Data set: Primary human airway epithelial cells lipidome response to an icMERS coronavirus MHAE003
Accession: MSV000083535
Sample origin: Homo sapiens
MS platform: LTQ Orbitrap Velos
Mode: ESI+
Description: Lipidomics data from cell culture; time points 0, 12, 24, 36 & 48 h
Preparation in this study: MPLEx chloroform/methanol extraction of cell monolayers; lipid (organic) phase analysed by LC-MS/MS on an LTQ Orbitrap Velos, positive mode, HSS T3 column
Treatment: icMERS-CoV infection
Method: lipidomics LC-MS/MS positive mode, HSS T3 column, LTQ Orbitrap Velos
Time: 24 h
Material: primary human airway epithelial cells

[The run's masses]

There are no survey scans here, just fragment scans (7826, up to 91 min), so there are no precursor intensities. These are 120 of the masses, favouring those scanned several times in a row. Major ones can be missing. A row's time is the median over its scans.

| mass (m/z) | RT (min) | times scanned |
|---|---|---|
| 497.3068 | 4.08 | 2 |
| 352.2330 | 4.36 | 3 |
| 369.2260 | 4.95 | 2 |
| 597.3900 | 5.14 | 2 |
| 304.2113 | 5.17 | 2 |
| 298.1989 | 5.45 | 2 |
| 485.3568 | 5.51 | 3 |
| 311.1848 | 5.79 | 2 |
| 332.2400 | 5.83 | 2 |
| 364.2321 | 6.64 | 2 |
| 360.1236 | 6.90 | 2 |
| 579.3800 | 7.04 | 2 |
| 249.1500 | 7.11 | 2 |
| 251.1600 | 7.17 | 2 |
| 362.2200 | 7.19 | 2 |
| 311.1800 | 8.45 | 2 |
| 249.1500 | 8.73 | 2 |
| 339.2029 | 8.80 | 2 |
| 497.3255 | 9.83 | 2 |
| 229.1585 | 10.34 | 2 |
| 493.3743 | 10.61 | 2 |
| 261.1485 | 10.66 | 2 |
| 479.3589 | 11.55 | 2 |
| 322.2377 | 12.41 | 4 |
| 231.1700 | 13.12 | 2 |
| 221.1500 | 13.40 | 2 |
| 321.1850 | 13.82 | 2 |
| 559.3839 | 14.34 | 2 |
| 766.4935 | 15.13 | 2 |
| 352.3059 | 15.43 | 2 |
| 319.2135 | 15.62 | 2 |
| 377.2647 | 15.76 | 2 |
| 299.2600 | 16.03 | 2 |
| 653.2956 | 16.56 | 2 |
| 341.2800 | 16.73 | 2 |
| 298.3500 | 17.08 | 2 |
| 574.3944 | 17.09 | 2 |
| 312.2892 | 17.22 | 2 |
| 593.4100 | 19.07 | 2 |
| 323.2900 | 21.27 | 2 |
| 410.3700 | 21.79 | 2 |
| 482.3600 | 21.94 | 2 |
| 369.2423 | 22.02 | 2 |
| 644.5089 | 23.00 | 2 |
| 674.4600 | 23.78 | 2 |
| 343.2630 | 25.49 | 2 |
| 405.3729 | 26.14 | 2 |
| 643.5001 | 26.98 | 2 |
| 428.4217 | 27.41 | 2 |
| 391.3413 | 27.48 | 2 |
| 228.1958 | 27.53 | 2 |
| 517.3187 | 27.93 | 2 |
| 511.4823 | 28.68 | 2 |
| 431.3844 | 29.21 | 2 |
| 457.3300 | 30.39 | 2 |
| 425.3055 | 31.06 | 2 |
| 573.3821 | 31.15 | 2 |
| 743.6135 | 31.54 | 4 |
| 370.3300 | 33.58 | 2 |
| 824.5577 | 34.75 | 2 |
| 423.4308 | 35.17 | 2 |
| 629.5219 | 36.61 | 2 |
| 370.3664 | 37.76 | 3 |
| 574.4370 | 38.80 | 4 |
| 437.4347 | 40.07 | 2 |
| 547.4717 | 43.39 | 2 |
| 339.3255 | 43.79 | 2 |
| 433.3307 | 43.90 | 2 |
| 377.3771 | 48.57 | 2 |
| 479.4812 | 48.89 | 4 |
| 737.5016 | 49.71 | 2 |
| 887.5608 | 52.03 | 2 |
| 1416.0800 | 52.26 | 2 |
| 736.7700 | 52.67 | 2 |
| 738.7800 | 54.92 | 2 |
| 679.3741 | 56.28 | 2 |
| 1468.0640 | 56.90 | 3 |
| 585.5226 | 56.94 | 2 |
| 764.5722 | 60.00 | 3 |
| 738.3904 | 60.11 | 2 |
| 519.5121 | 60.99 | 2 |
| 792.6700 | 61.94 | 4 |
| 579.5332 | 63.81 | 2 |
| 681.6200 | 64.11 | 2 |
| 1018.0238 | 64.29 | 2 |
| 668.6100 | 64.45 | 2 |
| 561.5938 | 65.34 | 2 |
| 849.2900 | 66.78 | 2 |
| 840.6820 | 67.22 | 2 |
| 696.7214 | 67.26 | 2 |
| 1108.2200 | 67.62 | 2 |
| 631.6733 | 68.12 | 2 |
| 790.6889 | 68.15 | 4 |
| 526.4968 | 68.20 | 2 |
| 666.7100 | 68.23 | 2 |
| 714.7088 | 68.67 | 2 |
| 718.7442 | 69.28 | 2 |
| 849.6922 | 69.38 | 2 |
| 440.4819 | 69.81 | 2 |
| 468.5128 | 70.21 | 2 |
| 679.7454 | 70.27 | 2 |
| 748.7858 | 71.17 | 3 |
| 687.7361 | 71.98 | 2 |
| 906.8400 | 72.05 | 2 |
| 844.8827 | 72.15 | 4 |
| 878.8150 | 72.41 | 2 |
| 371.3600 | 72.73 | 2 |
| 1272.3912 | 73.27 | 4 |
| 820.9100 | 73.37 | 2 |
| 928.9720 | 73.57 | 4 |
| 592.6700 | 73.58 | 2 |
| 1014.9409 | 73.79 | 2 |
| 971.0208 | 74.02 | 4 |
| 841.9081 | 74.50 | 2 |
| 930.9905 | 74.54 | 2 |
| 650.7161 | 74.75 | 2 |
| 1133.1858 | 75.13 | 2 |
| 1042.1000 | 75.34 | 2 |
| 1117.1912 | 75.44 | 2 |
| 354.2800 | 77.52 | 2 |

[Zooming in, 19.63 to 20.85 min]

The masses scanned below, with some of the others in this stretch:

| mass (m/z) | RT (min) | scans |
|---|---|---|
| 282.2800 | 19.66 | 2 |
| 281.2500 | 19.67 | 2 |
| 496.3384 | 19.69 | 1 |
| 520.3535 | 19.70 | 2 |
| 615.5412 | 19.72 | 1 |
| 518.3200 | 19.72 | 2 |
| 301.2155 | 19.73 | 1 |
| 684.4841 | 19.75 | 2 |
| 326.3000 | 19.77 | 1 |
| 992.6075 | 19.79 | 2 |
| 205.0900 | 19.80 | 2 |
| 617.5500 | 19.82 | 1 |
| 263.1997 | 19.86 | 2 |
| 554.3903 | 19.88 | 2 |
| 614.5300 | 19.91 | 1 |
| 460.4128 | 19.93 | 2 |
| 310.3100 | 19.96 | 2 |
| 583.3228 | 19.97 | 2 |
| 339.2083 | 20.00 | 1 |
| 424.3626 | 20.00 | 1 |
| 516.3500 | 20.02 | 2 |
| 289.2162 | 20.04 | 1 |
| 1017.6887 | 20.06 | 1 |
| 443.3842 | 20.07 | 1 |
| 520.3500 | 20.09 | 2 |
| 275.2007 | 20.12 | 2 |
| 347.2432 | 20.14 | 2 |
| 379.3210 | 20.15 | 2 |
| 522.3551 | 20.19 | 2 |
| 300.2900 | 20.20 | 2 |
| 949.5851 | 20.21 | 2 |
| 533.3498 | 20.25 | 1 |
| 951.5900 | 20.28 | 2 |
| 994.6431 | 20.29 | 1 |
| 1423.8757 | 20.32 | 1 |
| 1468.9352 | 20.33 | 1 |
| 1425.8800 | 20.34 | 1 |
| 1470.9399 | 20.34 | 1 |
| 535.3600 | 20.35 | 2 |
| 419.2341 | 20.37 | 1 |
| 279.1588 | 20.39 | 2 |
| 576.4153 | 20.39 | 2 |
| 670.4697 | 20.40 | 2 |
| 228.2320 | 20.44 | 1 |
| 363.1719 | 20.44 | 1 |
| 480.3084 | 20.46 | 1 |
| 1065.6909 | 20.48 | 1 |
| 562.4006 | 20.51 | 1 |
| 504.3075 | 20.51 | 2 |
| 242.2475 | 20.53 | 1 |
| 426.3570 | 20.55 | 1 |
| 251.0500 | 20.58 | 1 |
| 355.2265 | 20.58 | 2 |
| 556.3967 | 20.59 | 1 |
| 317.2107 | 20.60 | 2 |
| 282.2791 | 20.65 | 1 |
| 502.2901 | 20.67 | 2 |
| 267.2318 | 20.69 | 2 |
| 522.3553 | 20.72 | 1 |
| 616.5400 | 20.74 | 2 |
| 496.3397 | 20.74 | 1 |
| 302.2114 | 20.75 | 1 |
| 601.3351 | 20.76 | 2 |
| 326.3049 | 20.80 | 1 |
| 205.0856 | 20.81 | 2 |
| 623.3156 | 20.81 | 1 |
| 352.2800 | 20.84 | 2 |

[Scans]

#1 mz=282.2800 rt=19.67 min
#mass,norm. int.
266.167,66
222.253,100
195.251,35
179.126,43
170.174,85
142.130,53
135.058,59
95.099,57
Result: The ion is C18H36NO+. This scan alone may not settle the call. Much of the strong signal is not assigned to this ion.

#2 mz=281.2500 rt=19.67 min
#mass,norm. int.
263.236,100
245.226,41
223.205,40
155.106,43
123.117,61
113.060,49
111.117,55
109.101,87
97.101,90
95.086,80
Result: Unassigned.

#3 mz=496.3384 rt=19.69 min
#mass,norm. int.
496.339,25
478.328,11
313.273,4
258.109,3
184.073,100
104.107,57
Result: [M+H]+ of LPC 16:0, C24H50NO7P (rule-based lipid annotation).
Assigned peaks: m/z 104.107 C5H14NO+ | m/z 184.073 C5H15NO4P+ | m/z 478.328 C24H49NO6P+ (H2O lost) | m/z 496.339 C24H51NO7P+ (precursor)

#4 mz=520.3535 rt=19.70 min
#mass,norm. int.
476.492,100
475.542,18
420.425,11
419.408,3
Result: Ion formula probably C30H51NO4P+. This scan alone may not settle the call. Much of the strong signal is not assigned to this ion.

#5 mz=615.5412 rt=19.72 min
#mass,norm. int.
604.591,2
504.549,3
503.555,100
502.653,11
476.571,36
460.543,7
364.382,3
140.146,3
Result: Likely inorganic or metal-containing ion. Estimated probability 0.65.

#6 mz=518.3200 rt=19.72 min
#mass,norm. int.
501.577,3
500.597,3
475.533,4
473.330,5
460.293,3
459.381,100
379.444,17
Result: Appears at about the same time as scan 3, and together they fit one molecule, C24H50NO7P, as [M+H]+ there and [M+Na]+ here. The ion is then C24H50NNaO7P+.

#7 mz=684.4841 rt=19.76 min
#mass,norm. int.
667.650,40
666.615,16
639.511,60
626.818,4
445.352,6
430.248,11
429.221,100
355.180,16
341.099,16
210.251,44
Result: Likely siloxane background ion. This scan alone may not settle the call. Estimated probability 0.93.

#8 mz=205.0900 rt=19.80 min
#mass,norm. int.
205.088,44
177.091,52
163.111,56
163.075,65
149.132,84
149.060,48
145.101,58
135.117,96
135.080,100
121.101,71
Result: Small ions: 145.101 C11H13+.

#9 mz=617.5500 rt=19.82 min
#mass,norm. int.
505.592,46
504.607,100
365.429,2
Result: Likely inorganic or metal-containing ion. This scan alone may not settle the call. Estimated probability 0.78.

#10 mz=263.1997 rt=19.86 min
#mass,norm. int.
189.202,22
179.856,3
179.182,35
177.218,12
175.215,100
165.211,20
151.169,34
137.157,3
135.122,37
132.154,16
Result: The ion is C17H27O2+. This scan alone may not settle the call. Much of the strong signal is not assigned to this ion.

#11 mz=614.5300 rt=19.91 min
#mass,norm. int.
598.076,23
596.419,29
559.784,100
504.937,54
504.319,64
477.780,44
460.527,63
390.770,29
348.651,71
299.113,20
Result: Likely inorganic or metal-containing ion. This scan alone may not settle the call. Estimated probability 0.78.

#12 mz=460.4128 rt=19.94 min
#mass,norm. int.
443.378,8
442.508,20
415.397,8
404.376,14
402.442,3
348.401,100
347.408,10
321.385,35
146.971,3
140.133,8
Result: Ion formula probably C30H54NO2+. This scan alone may not settle the call. Much of the strong signal is not assigned to this ion.

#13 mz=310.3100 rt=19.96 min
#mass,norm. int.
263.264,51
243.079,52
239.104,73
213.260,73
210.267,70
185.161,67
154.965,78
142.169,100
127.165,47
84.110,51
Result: Ion formula probably C20H40NO+. Much of the strong signal is not assigned to this ion.

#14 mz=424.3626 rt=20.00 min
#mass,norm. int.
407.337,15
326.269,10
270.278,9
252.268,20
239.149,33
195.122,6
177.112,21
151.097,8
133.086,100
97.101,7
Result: [M+NH4]+ of C22H46O6; probably Laureth-5, CCCCCCCCCCCCOCCOCCOCCOCCOCCO or a near isomer. Estimated probability 0.75. Likely class: Organooxygen compounds.
Assigned peaks: m/z 97.101 C7H13+ | m/z 151.097 C6H15O4+ | m/z 195.122 C8H19O5+ | m/z 239.149 C10H23O6+ (C12H27N lost) | m/z 326.269 C19H36NO3+ | m/z 407.337 C22H47O6+ (NH3 lost)

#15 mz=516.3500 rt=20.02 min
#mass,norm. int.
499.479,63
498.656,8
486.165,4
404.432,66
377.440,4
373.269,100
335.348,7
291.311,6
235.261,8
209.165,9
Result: The ion is C27H50NO8+. This scan alone may not settle the call. Much of the strong signal is not assigned to this ion.

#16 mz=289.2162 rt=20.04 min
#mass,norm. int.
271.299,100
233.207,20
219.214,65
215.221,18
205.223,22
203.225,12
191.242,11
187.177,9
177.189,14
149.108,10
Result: Ion formula probably C19H29O2+. This scan alone may not settle the call. Much of the strong signal is not assigned to this ion.

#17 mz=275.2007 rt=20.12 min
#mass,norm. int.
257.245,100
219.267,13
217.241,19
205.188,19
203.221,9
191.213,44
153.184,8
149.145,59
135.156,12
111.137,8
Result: The ion is C18H27O2+. This scan alone may not settle the call. Much of the strong signal is not assigned to this ion.

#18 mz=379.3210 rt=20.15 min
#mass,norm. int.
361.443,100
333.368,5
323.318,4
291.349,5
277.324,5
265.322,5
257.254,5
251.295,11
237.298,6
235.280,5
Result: The ion is C24H43O3+. This scan alone may not settle the call. Much of the strong signal is not assigned to this ion.

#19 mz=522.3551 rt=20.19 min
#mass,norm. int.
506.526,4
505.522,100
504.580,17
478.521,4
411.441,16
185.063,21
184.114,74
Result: The ion is C26H53NO7P+. This scan alone may not settle the call. Much of the strong signal is not assigned to this ion.

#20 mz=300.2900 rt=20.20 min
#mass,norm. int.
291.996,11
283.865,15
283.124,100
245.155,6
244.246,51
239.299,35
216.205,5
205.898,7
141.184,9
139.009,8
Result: Ion formula probably C18H38NO2+. Much of the strong signal is not assigned to this ion.

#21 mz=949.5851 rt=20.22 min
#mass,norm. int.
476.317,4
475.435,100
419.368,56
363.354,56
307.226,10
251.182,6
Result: Ion formula probably C56H87O8P2+. This scan alone may not settle the call. Estimated probability 0.74.
Structure candidates for C28H43O4P [2M+H]+, most likely first: bis(2,4-ditert-butylphenyl) hydrogen phosphate, CC(C)(C)c1ccc(OP(=O)(O)Oc2ccc(C(C)(C)C)cc2C(C)(C)C)c(C(C)(C)C)c1: 0.29 | bis(2,6-ditert-butylphenyl) hydrogen phosphate, CC(C)(C)c1cccc(C(C)(C)C)c1OP(=O)(O)Oc1c(C(C)(C)C)cccc1C(C)(C)C: 0.03 | something else: 0.68
Assigned peaks: m/z 307.226 C19H31O3+ | m/z 419.368 C31H47+ | m/z 475.435 C28H59O5+

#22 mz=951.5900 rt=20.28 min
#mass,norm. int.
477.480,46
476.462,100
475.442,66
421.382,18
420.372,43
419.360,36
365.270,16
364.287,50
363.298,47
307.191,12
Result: Ion formula probably C56H87O8P2+. What was isolated is the M+2 isotope of that ion. Estimated probability 0.59.

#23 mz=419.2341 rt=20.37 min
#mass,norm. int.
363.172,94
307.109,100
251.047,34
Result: Tentatively CC(C)(C)c1ccc(OP(=O)(O)Oc2ccccc2C(C)(C)C)c(C(C)(C)C)c1 or a related isomer (C24H35O4P, [M+H]+). Estimated probability 0.50. Likely class: Organic phosphoric acids and derivatives.
Structure candidates for C24H35O4P [M+H]+, most likely first: CC(C)(C)c1ccc(OP(=O)(O)Oc2ccccc2C(C)(C)C)c(C(C)(C)C)c1: 0.11 | CC(C)(C)c1ccc(OP(=O)(O)Oc2ccc(C(C)(C)C)cc2C(C)(C)C)cc1 (in silico): 0.05 | something else: 0.84
Assigned peaks: m/z 251.047 C12H12O4P+ (C12H24 lost) | m/z 307.109 C16H20O4P+ (C8H16 lost) | m/z 363.172 C20H28O4P+ (C4H8 lost)

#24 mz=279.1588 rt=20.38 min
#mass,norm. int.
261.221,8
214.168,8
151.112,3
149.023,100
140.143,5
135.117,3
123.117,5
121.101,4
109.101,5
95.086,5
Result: C16H23O4+; most likely C16H22O4 as [M+H]+. No structure assigned. Estimated probability 1.00. Likely class: Benzene and substituted derivatives.
Structure candidates for C16H22O4 [M+H]+, most likely first: Dibutyl phthalate, CCCCOC(=O)c1ccccc1C(=O)OCCCC: 0.27 | Diisobutyl phthalate, CC(C)COC(=O)c1ccccc1C(=O)OCC(C)C: 0.10 | MEHP, CCCCC(CC)COC(=O)c1ccccc1C(=O)O: 0.07 | Octyl hydrogen phthalate, CCCCCCCCOC(=O)c1ccccc1C(=O)O: 0.07 | di-sec-butyl phthalate, CCC(C)OC(=O)c1ccccc1C(=O)OC(C)CC: 0.03 | something else: 0.46
Assigned peaks: m/z 95.086 C7H11+ (C9H12O4 lost) | m/z 109.101 C8H13+ (C8H10O4 lost) | m/z 123.117 C9H15+ (C7H8O4 lost) | m/z 149.023 C8H5O3+ (C8H18O lost)

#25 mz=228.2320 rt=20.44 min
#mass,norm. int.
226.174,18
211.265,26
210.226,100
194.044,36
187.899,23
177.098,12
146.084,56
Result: Ion formula probably C14H30NO+. Much of the strong signal is not assigned to this ion.

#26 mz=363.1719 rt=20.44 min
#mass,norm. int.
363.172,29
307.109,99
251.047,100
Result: C20H28O4P+; most likely C20H27O4P as [M+H]+. No structure assigned. Estimated probability 0.72. Likely class: Organic phosphoric acids and derivatives.
Structure candidates for C20H27O4P [M+H]+, most likely first: bis(4-tert-butylphenyl) hydrogen phosphate, CC(C)(C)c1ccc(OP(=O)(O)Oc2ccc(C(C)(C)C)cc2)cc1: 0.28 | bis(2-tert-butylphenyl) hydrogen phosphate, CC(C)(C)c1ccccc1OP(=O)(O)Oc1ccccc1C(C)(C)C: 0.08 | something else: 0.64
Assigned peaks: m/z 251.047 C12H12O4P+ (C8H16 lost) | m/z 307.109 C16H20O4P+ (C4H8 lost) | m/z 363.172 C20H28O4P+ (precursor)

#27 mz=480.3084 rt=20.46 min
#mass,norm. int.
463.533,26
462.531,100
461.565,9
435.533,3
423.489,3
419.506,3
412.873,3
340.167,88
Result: Ion formula probably C23H47NO7P+. This scan alone may not settle the call. Much of the strong signal is not assigned to this ion.

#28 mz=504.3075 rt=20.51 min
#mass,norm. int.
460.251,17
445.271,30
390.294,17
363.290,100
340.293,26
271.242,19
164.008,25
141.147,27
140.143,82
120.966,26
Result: Ion formula probably C25H47NO7P+. Estimated probability 0.52.
Assigned peaks: m/z 140.143 C9H18N+ | m/z 271.242 C20H31+ | m/z 363.290 C23H39O3+ (C2H8NO4P lost) | m/z 445.271 C23H42O6P+ (C2H5NO lost)

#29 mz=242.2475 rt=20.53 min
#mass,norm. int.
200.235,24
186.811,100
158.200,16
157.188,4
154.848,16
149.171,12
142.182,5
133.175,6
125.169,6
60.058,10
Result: Ion formula probably C15H32NO+. This scan alone may not settle the call. Much of the strong signal is not assigned to this ion.

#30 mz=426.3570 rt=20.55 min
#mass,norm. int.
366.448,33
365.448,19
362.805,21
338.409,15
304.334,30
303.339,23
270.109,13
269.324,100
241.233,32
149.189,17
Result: Ion formula probably C25H48NO4+. This scan alone may not settle the call. Much of the strong signal is not assigned to this ion.

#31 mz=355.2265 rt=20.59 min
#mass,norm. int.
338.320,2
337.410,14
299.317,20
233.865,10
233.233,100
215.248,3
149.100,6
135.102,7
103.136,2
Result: The ion is C23H31O3+. This scan alone may not settle the call. Much of the strong signal is not assigned to this ion.

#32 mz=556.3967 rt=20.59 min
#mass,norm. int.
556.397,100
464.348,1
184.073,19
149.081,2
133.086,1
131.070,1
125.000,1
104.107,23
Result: Small ions: 104.107 C5H14NO+. Possible markers: 104.107 (choline). Ranked ion formulas (unconfirmed): C27H59NO8P+ 0.28.

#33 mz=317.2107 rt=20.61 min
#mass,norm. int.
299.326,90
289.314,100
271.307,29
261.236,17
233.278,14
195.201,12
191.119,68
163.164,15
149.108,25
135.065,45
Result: The ion is C20H29O3+. This scan alone may not settle the call. Much of the strong signal is not assigned to this ion.

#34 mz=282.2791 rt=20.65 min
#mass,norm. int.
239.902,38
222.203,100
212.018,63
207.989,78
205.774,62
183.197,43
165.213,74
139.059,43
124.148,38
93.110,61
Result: Ion formula probably C18H36NO+. Much of the strong signal is not assigned to this ion.

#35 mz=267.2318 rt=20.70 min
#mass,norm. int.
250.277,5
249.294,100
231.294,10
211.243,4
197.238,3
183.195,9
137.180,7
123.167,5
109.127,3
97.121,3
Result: The ion is C17H31O2+. This scan alone may not settle the call. Much of the strong signal is not assigned to this ion.

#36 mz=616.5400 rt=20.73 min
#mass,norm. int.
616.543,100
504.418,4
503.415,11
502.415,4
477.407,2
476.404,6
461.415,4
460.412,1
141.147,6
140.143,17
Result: Likely inorganic or metal-containing ion. This scan alone may not settle the call. Estimated probability 0.78.

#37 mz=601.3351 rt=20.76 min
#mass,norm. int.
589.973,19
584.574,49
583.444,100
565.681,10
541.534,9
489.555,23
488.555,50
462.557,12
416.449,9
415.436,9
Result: Ion formula probably C27H54O12P+. Another ion of the same compound would help confirm this. Much of the strong signal is not assigned to this ion.

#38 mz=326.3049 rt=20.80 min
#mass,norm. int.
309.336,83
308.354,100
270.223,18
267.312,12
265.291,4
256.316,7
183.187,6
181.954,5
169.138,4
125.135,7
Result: The ion is C20H40NO2+. Much of the strong signal is not assigned to this ion.

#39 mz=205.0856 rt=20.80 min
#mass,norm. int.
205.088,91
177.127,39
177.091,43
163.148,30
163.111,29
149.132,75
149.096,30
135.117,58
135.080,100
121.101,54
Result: The ion is C12H13O3+.

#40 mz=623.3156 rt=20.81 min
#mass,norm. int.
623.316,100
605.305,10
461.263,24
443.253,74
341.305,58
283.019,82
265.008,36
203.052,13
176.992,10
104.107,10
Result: Likely the lipid LPI 18:0 (C27H53O12P, [M+Na]+). Estimated probability 0.74.
Assigned peaks: m/z 176.992 C3H7NaO5P+ | m/z 203.052 C6H12NaO6+ | m/z 265.008 C6H11NaO8P+ | m/z 283.019 C6H13NaO9P+ | m/z 341.305 C21H41O3+ | m/z 443.253 C21H41NaO6P+ (C6H12O6 lost) | m/z 461.263 C21H43NaO7P+ (C6H10O5 lost) | m/z 605.305 C27H51NaO11P+ (H2O lost) | m/z 623.316 C27H53NaO12P+ (precursor)

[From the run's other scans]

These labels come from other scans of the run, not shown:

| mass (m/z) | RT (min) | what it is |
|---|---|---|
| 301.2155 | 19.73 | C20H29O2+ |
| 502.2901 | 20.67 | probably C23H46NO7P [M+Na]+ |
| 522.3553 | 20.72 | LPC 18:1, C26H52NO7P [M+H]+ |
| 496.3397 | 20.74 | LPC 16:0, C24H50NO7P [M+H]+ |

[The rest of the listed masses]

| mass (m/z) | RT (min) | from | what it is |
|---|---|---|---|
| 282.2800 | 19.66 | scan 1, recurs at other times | probably C18H36NO+ (the spectrum may be mixed) (perhaps background, or a peak's tail) |
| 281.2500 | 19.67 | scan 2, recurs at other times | unlabelled (perhaps background, or a peak's tail) |
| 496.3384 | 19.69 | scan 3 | LPC 16:0, C24H50NO7P [M+H]+ |
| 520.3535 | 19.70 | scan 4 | tentatively C30H51NO4P+ (the spectrum may be mixed) |
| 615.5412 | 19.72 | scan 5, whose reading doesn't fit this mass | unlabelled |
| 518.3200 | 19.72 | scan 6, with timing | probably [M+Na]+ of the molecule that gives 496.3384 (LPC 16:0) |
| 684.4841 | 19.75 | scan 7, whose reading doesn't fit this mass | unlabelled |
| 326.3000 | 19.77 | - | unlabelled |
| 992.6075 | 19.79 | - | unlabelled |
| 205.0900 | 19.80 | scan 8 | unlabelled |
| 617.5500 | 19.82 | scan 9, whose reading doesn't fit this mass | unlabelled |
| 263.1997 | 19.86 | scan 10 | probably C17H27O2+ (the spectrum may be mixed) |
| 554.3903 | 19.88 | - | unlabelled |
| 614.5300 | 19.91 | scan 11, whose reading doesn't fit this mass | unlabelled |
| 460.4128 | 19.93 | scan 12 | tentatively C30H54NO2+ (the spectrum may be mixed) |
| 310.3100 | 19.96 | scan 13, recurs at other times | tentatively C20H40NO+ (the spectrum may be mixed) (perhaps background, or a peak's tail) |
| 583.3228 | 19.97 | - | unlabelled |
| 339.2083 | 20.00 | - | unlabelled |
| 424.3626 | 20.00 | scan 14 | likely Laureth-5 or an isomer, C22H46O6 [M+NH4]+, usually a lab contaminant |
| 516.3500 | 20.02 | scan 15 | probably C27H50NO8+ (the spectrum may be mixed) |
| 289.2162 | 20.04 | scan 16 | tentatively C19H29O2+ (the spectrum may be mixed) |
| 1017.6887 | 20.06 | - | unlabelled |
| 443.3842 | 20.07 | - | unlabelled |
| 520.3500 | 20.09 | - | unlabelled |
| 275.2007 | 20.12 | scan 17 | probably C18H27O2+ (the spectrum may be mixed) |
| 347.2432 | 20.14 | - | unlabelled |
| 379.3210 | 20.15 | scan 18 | probably C24H43O3+ (the spectrum may be mixed) |
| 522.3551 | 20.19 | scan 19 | probably C26H53NO7P+ (the spectrum may be mixed) |
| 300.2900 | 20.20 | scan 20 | tentatively C18H38NO2+ (the spectrum may be mixed) |
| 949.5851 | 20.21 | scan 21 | tentatively C56H87O8P2+ |
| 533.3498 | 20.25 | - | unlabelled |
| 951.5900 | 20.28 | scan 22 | perhaps an isotope peak of C56H87O8P2+ |
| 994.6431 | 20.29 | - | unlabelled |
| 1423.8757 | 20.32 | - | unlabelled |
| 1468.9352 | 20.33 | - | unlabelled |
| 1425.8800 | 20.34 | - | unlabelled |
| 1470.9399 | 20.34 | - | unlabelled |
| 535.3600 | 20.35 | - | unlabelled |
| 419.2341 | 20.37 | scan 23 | tentatively CC(C)(C)c1ccc(OP(=O)(O)Oc2ccccc2C(C)(C)C)c(C(C)(C)C)c1 or an isomer, C24H35O4P [M+H]+, usually a lab contaminant |
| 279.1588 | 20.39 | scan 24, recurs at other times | probably C16H22O4 [M+H]+ (perhaps background, or a peak's tail) |
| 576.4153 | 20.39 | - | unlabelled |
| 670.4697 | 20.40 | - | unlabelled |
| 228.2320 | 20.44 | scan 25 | tentatively C14H30NO+ (the spectrum may be mixed) |
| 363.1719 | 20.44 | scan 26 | probably C20H27O4P [M+H]+ |
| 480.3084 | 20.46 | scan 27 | tentatively C23H47NO7P+ (the spectrum may be mixed) |
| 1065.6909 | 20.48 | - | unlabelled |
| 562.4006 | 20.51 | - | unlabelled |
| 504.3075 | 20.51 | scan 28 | tentatively C25H47NO7P+ |
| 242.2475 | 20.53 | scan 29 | tentatively C15H32NO+ (the spectrum may be mixed) |
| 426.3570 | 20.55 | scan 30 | tentatively C25H48NO4+ (the spectrum may be mixed) |
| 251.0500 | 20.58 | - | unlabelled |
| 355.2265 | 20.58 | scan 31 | probably C23H31O3+ (the spectrum may be mixed) |
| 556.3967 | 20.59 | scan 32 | unlabelled |
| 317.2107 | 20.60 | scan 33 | probably C20H29O3+ (the spectrum may be mixed) |
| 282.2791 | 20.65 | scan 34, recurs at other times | tentatively C18H36NO+ (the spectrum may be mixed) (perhaps background, or a peak's tail) |
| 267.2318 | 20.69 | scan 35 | probably C17H31O2+ (the spectrum may be mixed) |
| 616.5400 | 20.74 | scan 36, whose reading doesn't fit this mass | unlabelled |
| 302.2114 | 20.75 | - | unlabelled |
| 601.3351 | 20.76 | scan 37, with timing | probably [M+H]+ of the molecule that gives 623.3156 (likely LPI 18:0) |
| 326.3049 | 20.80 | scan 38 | probably C20H40NO2+ (the spectrum may be mixed) |
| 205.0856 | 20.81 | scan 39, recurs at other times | probably C12H13O3+ (perhaps background, or a peak's tail) |
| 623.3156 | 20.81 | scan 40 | likely LPI 18:0, C27H53O12P [M+Na]+ |
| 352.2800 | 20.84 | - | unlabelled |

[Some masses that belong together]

- At 19.69 min, 2 masses probably come from one molecule, LPC 16:0 (C24H50NO7P): 496.3384 [M+H]+ and 518.3200 [M+Na]+.
- At 20.81 min, 2 masses probably come from one molecule, likely LPI 18:0 (C27H53O12P): 623.3156 [M+Na]+ and 601.3351 [M+H]+.